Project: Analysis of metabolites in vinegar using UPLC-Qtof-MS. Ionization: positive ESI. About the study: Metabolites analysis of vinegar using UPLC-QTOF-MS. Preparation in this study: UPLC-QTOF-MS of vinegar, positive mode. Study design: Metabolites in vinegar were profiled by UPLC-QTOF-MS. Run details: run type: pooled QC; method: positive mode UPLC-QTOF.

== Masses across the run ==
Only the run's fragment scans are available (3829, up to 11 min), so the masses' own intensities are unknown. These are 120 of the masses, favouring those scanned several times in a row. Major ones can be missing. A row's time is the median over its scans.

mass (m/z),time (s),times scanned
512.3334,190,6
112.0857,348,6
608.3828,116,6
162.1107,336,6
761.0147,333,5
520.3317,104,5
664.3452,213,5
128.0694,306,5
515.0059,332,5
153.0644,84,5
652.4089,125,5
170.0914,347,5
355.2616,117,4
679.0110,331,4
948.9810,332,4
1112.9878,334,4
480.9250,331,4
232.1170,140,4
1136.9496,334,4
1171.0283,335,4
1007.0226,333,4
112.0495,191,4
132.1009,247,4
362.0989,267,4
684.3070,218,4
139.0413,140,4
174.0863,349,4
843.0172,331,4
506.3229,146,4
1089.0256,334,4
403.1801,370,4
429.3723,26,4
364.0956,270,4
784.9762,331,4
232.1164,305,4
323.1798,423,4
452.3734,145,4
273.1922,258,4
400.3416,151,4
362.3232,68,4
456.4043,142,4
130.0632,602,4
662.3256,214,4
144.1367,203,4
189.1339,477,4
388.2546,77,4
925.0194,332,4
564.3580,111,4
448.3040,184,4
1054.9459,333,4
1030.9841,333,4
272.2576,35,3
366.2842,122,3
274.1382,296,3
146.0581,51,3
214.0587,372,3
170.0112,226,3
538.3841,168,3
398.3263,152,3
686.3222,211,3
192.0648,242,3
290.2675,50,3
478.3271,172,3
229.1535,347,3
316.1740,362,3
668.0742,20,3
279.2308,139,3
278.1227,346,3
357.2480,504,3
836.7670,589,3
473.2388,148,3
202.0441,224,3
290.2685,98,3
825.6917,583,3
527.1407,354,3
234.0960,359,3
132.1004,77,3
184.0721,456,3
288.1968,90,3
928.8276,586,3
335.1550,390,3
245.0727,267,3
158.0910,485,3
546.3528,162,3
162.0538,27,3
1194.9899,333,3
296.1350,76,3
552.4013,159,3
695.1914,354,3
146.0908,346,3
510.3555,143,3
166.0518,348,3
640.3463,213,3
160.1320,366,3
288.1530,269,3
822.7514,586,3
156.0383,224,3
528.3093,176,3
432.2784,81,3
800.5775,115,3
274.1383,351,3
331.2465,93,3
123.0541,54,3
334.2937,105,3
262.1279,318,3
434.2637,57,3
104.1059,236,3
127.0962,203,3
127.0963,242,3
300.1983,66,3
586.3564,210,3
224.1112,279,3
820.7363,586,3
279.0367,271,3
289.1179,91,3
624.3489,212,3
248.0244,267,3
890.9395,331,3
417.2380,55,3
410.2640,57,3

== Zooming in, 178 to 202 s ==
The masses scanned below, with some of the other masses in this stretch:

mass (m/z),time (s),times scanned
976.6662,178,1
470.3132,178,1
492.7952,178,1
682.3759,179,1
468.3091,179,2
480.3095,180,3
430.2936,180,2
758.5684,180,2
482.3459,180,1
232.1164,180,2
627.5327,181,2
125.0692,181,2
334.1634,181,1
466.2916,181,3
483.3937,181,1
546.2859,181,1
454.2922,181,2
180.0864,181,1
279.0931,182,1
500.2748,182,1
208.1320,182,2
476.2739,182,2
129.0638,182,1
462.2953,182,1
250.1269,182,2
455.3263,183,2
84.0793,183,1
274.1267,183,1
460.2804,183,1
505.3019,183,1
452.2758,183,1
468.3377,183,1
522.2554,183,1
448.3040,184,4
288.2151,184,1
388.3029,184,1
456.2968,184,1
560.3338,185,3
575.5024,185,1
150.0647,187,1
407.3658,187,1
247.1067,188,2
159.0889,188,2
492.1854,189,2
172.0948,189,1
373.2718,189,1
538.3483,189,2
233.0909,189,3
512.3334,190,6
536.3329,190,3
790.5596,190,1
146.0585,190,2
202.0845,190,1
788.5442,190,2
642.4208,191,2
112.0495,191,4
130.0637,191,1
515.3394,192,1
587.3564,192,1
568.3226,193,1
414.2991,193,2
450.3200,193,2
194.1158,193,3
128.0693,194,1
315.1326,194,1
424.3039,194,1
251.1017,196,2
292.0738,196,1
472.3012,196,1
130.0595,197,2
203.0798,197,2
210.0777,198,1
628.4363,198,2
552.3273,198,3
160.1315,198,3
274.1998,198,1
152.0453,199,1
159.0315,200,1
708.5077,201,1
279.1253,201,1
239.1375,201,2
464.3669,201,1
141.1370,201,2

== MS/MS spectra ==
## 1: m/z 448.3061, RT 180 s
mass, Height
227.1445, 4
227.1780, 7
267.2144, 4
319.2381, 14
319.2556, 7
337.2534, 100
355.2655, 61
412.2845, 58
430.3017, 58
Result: The ion is C26H42NO5+. (p = 0.98). Likely class: Steroids and steroid derivatives.
Peaks:
m/z 227.1445 C16H19O+
m/z 227.1780 C17H23+
m/z 319.2381 C24H31+
m/z 337.2534 C24H33O+
m/z 355.2655 C24H35O2+ (C2H7NO3 lost)
m/z 412.2845 C26H38NO3+ (2 H2O lost)

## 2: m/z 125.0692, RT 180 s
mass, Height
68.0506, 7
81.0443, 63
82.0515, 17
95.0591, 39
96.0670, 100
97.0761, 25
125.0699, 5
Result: Ion C6H9N2O+, likely [M+H]+ of C6H8N2O; structure open. (p = 0.95). Likely class: Azoles.
Chance of each structure for C6H8N2O [M+H]+:
0.20 2-(3-methylimidazol-4-yl)acetaldehyde, Cn1cncc1CC=O
0.19 Cn1cnc(CC=O)c1
0.03 4-methylpyrazine-1-carbaldehyde, CN1C=CN(C=O)C=C1
0.58 not listed
Peaks:
m/z 68.0506 C4H6N+ (C2H3NO lost)
m/z 81.0443 C4H5N2+ (C2H4O lost)
m/z 95.0591 C5H7N2+ (CH2O lost)
m/z 97.0761 C5H9N2+ (CO lost)
m/z 125.0699 precursor

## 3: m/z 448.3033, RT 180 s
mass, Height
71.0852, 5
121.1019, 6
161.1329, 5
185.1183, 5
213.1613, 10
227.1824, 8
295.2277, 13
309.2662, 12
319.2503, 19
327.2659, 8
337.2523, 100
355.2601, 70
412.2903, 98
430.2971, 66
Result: Ion formula probably C26H42NO5+. This ion alone may not settle the call. (p = 0.86).
Peaks:
m/z 71.0852 C5H11+
m/z 121.1019 C9H13+
m/z 161.1329 C12H17+
m/z 185.1183 C10H17O3+
m/z 213.1613 C16H21+
m/z 295.2277 C18H31O3+
m/z 327.2659 C23H35O+
m/z 337.2523 C24H33O+
m/z 355.2601 C24H35O2+ (C2H7NO3 lost)
m/z 430.2971 C26H40NO4+ (H2O lost)

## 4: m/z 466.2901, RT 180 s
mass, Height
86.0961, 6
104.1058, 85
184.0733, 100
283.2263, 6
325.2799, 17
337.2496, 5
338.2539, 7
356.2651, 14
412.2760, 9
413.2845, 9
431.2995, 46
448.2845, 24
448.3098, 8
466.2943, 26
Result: [M+H]+ of LPC 14:1, C22H44NO7P (rule-based lipid annotation).
Peaks:
m/z 86.0961 C5H12N+
m/z 104.1058 C5H14NO+
m/z 283.2263 C17H31O3+
m/z 337.2496 C17H38O4P+
m/z 412.2760 C19H43NO6P+ (C3H2O lost)
m/z 448.2845 C22H43NO6P+ (H2O lost)
m/z 466.2943 precursor

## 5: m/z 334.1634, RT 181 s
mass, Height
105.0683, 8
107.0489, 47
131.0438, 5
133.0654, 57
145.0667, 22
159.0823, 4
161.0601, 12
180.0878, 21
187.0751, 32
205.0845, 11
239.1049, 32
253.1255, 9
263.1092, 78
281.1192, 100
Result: The ion is C18H24NO5+. (p = 1.00).
Peaks:
m/z 105.0683 C8H9+
m/z 107.0489 C7H7O+
m/z 133.0654 C9H9O+
m/z 161.0601 C10H9O2+
m/z 180.0878 C6H14NO5+
m/z 187.0751 C12H11O2+
m/z 205.0845 C12H13O3+
m/z 239.1049 C16H15O2+
m/z 281.1192 C18H17O3+ (2 H2O + NH3 lost)

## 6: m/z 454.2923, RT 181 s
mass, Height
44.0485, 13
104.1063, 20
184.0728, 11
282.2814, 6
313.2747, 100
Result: The ion is C21H45NO7P+. (p = 1.00). Likely class: Glycerophospholipids.
Peaks:
m/z 44.0485 C2H6N+
m/z 104.1063 C5H14NO+
m/z 313.2747 C19H37O3+

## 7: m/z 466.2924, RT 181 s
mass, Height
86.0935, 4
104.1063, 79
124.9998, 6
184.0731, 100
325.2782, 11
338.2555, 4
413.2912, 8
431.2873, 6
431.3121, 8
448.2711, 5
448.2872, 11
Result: The ion is C22H45NO7P+. (p = 1.00). Likely class: Glycerophospholipids.
Peaks:
m/z 104.1063 C5H14NO+
m/z 124.9998 C2H6O4P+

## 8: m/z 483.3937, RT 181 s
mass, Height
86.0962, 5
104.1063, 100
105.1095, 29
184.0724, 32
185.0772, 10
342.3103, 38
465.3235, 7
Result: Fragments with one fitting formula: 104.1063 C5H14NO+, 86.0962 C5H12N+.

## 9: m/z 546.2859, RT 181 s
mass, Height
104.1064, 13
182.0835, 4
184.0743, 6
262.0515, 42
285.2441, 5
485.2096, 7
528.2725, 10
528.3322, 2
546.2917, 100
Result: Candidate ion formulas, none certain: C26H45NO9P+ 0.20. Losses from the precursor: H2O to 528.2725. Fragments with one fitting formula: 104.1064 C5H14NO+.

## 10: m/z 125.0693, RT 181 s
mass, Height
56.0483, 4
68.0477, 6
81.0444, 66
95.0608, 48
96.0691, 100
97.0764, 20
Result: Ion C6H9N2O+, likely [M+H]+ of C6H8N2O; structure open. (p = 0.96). Likely class: Azoles.
Chance of each structure for C6H8N2O [M+H]+:
0.20 2-(3-methylimidazol-4-yl)acetaldehyde, Cn1cncc1CC=O
0.19 Cn1cnc(CC=O)c1
0.03 4-methylpyrazine-1-carbaldehyde, CN1C=CN(C=O)C=C1
0.58 not listed
Peaks:
m/z 56.0483 C3H6N+ (C3H3NO lost)
m/z 68.0477 C4H6N+ (C2H3NO lost)
m/z 81.0444 C4H5N2+ (C2H4O lost)
m/z 95.0608 C5H7N2+ (CH2O lost)
m/z 97.0764 C5H9N2+ (CO lost)

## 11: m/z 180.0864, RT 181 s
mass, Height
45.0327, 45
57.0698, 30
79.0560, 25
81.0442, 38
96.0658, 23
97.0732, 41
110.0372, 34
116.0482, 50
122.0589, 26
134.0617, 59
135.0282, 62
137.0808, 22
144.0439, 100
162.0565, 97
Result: Losses from the precursor: HNCO to 137.0808, C2H7N to 135.0282. Fragments with one fitting formula: 45.0327 C2H5O+.

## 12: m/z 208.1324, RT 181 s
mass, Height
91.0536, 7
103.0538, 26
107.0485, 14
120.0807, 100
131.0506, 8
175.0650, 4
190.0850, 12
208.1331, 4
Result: The ion is C12H18NO2+. (p = 1.00).
Peaks:
m/z 91.0536 C7H7+
m/z 103.0538 C8H7+
m/z 107.0485 C7H7O+
m/z 120.0807 C8H10N+ (C4H8O2 lost)
m/z 208.1331 precursor

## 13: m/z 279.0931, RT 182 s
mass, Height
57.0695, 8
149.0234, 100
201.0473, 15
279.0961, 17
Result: The ion is C18H16OP+. Some main peaks are unassigned, so the spectrum may be mixed.

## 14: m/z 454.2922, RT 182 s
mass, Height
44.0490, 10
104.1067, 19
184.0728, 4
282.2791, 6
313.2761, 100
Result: Level 3: LPE 16:0 | C21H44NO7P | [M+H]+.
Peaks:
m/z 44.0490 C2H6N+
m/z 282.2791 C18H36NO+
m/z 313.2761 C19H37O3+

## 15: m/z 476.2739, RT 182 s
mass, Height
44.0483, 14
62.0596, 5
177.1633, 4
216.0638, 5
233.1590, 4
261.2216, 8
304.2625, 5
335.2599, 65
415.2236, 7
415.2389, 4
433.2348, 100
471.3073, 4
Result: Appears at about the same time as scan 14, and together they fit one molecule, C21H44NO7P, as [M+H]+ there and [M+Na]+ here. Without that clue: A weak lead: LPE 18:3, C23H42NO7P, [M+H]+. This scan alone may not settle the call. (p = 0.66).
Peaks:
m/z 44.0483 C2H6N+
m/z 62.0596 C2H8NO+
m/z 177.1633 C13H21+
m/z 261.2216 C18H29O+
m/z 304.2625 C20H34NO+
m/z 335.2599 C21H35O3+
m/z 415.2236 C21H36O6P+ (C2H7NO lost)
m/z 433.2348 C21H38O7P+ (C2H5N lost)

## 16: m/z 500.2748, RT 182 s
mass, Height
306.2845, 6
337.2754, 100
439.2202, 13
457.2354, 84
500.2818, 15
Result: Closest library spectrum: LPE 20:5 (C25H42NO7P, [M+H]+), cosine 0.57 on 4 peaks; too weak to name it.

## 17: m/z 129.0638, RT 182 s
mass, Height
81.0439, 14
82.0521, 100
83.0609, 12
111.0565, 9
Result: Ion C5H9N2O2+, likely [M+H]+ of C5H8N2O2; structure open. (p = 0.95).
Chance of each structure for C5H8N2O2 [M+H]+:
0.36 2-(1H-imidazol-5-yl)ethane-1,1-diol, OC(O)Cc1cnc[nH]1
0.12 2-(1H-imidazol-2-yl)ethane-1,1-diol, OC(O)Cc1ncc[nH]1
0.06 1-(1H-imidazol-2-yl)ethane-1,2-diol, OCC(O)c1ncc[nH]1
0.46 not listed
Peaks:
m/z 81.0439 C4H5N2+ (CH4O2 lost)
m/z 83.0609 C4H7N2+ (CH2O2 lost)
m/z 111.0565 C5H7N2O+ (H2O lost)

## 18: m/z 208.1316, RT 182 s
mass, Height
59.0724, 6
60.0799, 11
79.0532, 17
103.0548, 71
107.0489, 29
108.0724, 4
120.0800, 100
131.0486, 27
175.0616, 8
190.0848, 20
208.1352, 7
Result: The ion is C12H18NO2+. (p = 1.00).
Peaks:
m/z 60.0799 C3H10N+
m/z 79.0532 C6H7+
m/z 103.0548 C8H7+
m/z 107.0489 C7H7O+
m/z 120.0800 C8H10N+ (C4H8O2 lost)
m/z 131.0486 C9H7O+

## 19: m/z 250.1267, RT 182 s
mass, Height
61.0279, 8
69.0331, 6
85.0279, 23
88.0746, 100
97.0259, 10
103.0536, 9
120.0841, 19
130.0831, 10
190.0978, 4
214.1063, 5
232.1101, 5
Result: The ion is C10H20NO6+. This ion alone may not settle the call. (p = 0.97).
Peaks:
m/z 61.0279 C2H5O2+
m/z 69.0331 C4H5O+
m/z 85.0279 C4H5O2+
m/z 88.0746 C4H10NO+
m/z 103.0536 C8H7+
m/z 214.1063 C10H16NO4+ (2 H2O lost)

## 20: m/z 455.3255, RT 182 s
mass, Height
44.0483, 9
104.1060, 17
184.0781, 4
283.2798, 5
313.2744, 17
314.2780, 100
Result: Fragments with one fitting formula: 104.1060 C5H14NO+, 44.0483 C2H6N+.

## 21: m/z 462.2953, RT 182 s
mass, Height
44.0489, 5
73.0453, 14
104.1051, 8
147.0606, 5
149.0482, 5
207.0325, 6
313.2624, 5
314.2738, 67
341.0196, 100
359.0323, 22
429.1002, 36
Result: The ion is C23H45NO6P+. This ion alone may not settle the call. Some main peaks are unassigned, so the spectrum may be mixed.

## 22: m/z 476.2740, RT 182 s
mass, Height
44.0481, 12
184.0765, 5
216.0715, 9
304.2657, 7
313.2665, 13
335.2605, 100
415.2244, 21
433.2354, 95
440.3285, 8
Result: Comes out with scan 14, and together they fit one molecule, C21H44NO7P, as [M+H]+ there and [M+Na]+ here. A weak lead: LPE 16:0, C21H44NO7P, [M+Na]+. This ion alone may not settle the call. (p = 0.61).
Peaks:
m/z 44.0481 C2H6N+
m/z 184.0765 C12H10NO+
m/z 304.2657 C20H34NO+
m/z 415.2244 C19H37NaO6P+ (C2H7NO lost)
m/z 433.2354 C19H39NaO7P+ (C2H5N lost)

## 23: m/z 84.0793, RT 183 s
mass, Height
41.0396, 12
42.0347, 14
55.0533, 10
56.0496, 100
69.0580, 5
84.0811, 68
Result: Ion C5H10N+, likely [M+H]+ of C5H9N; structure open. (p = 0.86).
Chance of each structure for C5H9N [M+H]+:
0.21 Pentanenitrile, CCCCC#N
0.05 2-ethyl-3-methyl-2H-azirine, CCC1N=C1C
0.05 2-Methylbutyronitrile, CCC(C)C#N
0.69 not listed
Peaks:
m/z 41.0396 C3H5+ (C2H5N lost)
m/z 42.0347 C2H4N+ (C3H6 lost)
m/z 55.0533 C4H7+ (CH3N lost)
m/z 56.0496 C3H6N+ (C2H4 lost)
m/z 84.0811 precursor

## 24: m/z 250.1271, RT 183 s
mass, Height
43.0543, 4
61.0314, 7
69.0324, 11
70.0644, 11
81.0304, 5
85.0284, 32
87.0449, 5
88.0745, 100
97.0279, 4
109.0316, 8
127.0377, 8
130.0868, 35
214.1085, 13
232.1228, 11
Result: Ion C10H20NO6+, likely [M+H]+ of C10H19NO6; structure open. (p = 0.79).
Peaks:
m/z 43.0543 C3H7+
m/z 69.0324 C4H5O+
m/z 70.0644 C4H8N+
m/z 85.0284 C4H5O2+
m/z 87.0449 C4H7O2+
m/z 88.0745 C4H10NO+
m/z 97.0279 C5H5O2+
m/z 127.0377 C6H7O3+
m/z 130.0868 C6H12NO2+
m/z 214.1085 C10H16NO4+ (2 H2O lost)

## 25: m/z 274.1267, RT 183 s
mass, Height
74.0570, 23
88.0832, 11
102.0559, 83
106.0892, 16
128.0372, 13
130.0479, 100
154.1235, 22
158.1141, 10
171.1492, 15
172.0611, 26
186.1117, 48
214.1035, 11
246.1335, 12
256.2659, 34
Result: Ion formula probably C12H20NO6+. (p = 0.73).
Chance of each structure for C12H19NO6 [M+H]+:
0.12 CC(=O)N(C(=O)CC(C)C)C(CCC(=O)O)C(=O)O (in silico)
0.88 not listed
Peaks:
m/z 102.0559 C4H8NO2+
m/z 130.0479 C5H8NO3+
m/z 154.1235 C9H16NO+
m/z 172.0611 C7H10NO4+
m/z 186.1117 C9H16NO3+ (C3H4O3 lost)
m/z 246.1335 C11H20NO5+ (CO lost)

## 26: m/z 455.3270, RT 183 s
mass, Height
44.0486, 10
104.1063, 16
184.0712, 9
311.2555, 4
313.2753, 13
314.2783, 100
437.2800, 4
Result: Fragments with one fitting formula: 104.1063 C5H14NO+, 44.0486 C2H6N+.

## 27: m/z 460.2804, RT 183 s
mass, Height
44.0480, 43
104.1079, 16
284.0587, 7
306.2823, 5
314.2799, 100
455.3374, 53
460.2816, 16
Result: Fragments with one fitting formula: 104.1079 C5H14NO+, 44.0480 C2H6N+.

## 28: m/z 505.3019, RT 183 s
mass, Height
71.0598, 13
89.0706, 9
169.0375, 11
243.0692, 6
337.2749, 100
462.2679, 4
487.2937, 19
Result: Losses from the precursor: H2O to 487.2937. Fragments with one fitting formula: 89.0706 C3H9N2O+, 71.0598 C3H7N2+.

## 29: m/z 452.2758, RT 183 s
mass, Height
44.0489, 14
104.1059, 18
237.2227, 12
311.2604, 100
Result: The ion is C26H39NNaO4+. This ion alone may not settle the call. (p = 0.93).
Peaks:
m/z 44.0489 C2H6N+
m/z 104.1059 C5H14NO+
m/z 237.2227 C16H29O+

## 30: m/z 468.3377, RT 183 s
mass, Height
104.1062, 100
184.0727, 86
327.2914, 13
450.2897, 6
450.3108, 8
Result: Likely the lipid LPC O-15:0 (C23H50NO6P, [M+H]+). (p = 0.76).
Peaks:
m/z 104.1062 C5H14NO+
m/z 184.0727 C5H15NO4P+
m/z 327.2914 C20H39O3+

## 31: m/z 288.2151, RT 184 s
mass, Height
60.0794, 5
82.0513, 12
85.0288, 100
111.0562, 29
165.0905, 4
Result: Ion formula probably C15H30NO4+. (p = 0.86). Likely class: Fatty Acyls.
Peaks:
m/z 60.0794 C3H10N+
m/z 85.0288 C4H5O2+

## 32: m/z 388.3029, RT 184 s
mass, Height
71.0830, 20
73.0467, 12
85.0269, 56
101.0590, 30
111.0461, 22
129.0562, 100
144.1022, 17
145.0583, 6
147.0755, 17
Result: acylcarnitine; CAR 14:0;O; C21H41NO5; [M+H]+.
Peaks:
m/z 85.0269 C4H5O2+
m/z 101.0590 C5H9O2+
m/z 144.1022 C7H14NO2+

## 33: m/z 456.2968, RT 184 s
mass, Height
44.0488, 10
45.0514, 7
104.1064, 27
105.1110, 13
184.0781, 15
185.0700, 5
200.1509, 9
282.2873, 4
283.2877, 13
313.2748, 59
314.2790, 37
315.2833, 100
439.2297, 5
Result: Ion formula probably C21H45NO7P+. What was isolated is the M+2 isotope of that ion. (p = 0.83)

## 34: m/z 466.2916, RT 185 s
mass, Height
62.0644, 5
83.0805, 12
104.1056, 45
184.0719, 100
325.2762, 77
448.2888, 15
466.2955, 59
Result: The ion is C22H45NO7P+. (p = 1.00).
Peaks:
m/z 104.1056 C5H14NO+
m/z 184.0719 C5H15NO4P+
m/z 325.2762 C20H37O3+
m/z 466.2955 precursor

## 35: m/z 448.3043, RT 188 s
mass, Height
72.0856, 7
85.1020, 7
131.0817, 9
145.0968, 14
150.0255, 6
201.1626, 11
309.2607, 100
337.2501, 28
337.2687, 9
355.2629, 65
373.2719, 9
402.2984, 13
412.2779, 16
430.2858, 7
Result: Ion C26H42NO5+, likely [M+H]+ of C26H41NO5; structure open.

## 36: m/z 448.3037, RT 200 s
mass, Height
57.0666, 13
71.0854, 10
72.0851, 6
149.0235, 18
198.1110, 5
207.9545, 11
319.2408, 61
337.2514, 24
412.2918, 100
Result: The ion is C26H42NO5+. Some main peaks are unassigned, so the spectrum may be mixed.

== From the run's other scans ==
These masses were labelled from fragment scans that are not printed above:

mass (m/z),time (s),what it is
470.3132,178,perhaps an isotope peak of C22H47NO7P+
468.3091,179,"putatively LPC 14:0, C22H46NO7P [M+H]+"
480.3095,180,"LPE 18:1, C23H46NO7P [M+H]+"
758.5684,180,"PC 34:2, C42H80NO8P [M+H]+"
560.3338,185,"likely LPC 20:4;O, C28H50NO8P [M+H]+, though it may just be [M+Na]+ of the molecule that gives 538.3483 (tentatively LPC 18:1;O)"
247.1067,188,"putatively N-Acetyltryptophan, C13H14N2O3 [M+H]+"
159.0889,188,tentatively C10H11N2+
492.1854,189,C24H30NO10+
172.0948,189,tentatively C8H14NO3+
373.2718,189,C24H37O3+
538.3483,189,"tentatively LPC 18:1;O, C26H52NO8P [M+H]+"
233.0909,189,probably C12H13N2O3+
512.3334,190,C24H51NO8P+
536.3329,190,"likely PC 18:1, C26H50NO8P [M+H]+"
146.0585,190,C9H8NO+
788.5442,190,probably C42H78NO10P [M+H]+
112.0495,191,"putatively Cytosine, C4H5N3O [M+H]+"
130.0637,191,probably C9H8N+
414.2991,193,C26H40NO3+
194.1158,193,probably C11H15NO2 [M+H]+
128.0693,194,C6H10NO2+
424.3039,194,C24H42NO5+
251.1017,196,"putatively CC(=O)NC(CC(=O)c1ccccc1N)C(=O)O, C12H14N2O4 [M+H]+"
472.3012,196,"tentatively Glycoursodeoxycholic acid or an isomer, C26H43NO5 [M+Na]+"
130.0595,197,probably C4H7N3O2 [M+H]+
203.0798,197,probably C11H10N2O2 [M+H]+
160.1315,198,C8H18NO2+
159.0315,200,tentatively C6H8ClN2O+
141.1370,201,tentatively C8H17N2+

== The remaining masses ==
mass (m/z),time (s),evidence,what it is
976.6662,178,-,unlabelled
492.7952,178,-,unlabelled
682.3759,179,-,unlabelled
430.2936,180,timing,probably [M+H-H2O]+ of the molecule that gives 448.3040 (C26H41NO5)
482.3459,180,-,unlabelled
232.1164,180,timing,probably [M+H-H2O]+ of the molecule that gives 250.1269 (C10H19NO6)
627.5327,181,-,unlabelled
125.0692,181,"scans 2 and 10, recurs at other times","probably C6H8N2O [M+H]+ (perhaps background, or a peak's tail)"
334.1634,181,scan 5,C18H24NO5+
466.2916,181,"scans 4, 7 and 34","LPC 14:1, C22H44NO7P [M+H]+"
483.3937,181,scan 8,unlabelled
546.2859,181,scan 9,unlabelled
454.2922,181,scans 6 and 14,"LPE 16:0, C21H44NO7P [M+H]+"
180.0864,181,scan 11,unlabelled
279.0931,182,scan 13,probably C18H16OP+ (the spectrum may be mixed)
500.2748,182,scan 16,unlabelled
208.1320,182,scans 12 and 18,C12H18NO2+
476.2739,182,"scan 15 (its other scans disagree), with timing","tentatively LPE 18:3, C23H42NO7P [M+H]+, though it may just be [M+Na]+ of the molecule that gives 454.2922 (LPE 16:0)"
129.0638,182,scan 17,probably C5H8N2O2 [M+H]+
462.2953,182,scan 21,probably C23H45NO6P+ (the spectrum may be mixed)
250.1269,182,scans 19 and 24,probably C10H19NO6 [M+H]+
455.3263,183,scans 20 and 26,unlabelled
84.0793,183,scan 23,probably C5H9N [M+H]+
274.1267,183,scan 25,tentatively C12H20NO6+
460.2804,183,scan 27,unlabelled
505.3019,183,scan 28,unlabelled
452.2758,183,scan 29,probably C26H39NNaO4+
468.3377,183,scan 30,"likely LPC O-15:0, C23H50NO6P [M+H]+"
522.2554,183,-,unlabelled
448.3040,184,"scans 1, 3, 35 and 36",probably C26H41NO5 [M+H]+
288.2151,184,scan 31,tentatively C15H30NO4+
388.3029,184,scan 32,"CAR 14:0;O, C21H41NO5 [M+H]+"
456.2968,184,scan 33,perhaps an isotope peak of C21H45NO7P+
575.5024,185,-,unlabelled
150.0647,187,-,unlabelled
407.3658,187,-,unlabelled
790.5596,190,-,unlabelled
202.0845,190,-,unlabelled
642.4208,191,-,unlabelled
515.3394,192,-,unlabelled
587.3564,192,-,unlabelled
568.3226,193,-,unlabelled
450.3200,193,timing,probably [M+H]+ of the molecule that gives 472.3012 (tentatively Glycoursodeoxycholic acid or an isomer)
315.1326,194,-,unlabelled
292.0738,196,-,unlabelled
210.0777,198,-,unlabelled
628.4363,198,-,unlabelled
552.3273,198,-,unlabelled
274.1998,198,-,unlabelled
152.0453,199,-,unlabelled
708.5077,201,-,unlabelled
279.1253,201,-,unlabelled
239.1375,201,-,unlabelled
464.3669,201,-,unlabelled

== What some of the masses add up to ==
- At 182 s, 2 masses probably come from one molecule, C10H19NO6: 250.1269 [M+H]+ and 232.1164 [M+H-H2O]+.
- At 184 s, 2 masses probably come from one molecule, C26H41NO5: 448.3040 [M+H]+ and 430.2936 [M+H-H2O]+.
- At 196 s, 2 masses probably come from one molecule, tentatively Glycoursodeoxycholic acid or an isomer (C26H43NO5): 472.3012 [M+Na]+ and 450.3200 [M+H]+.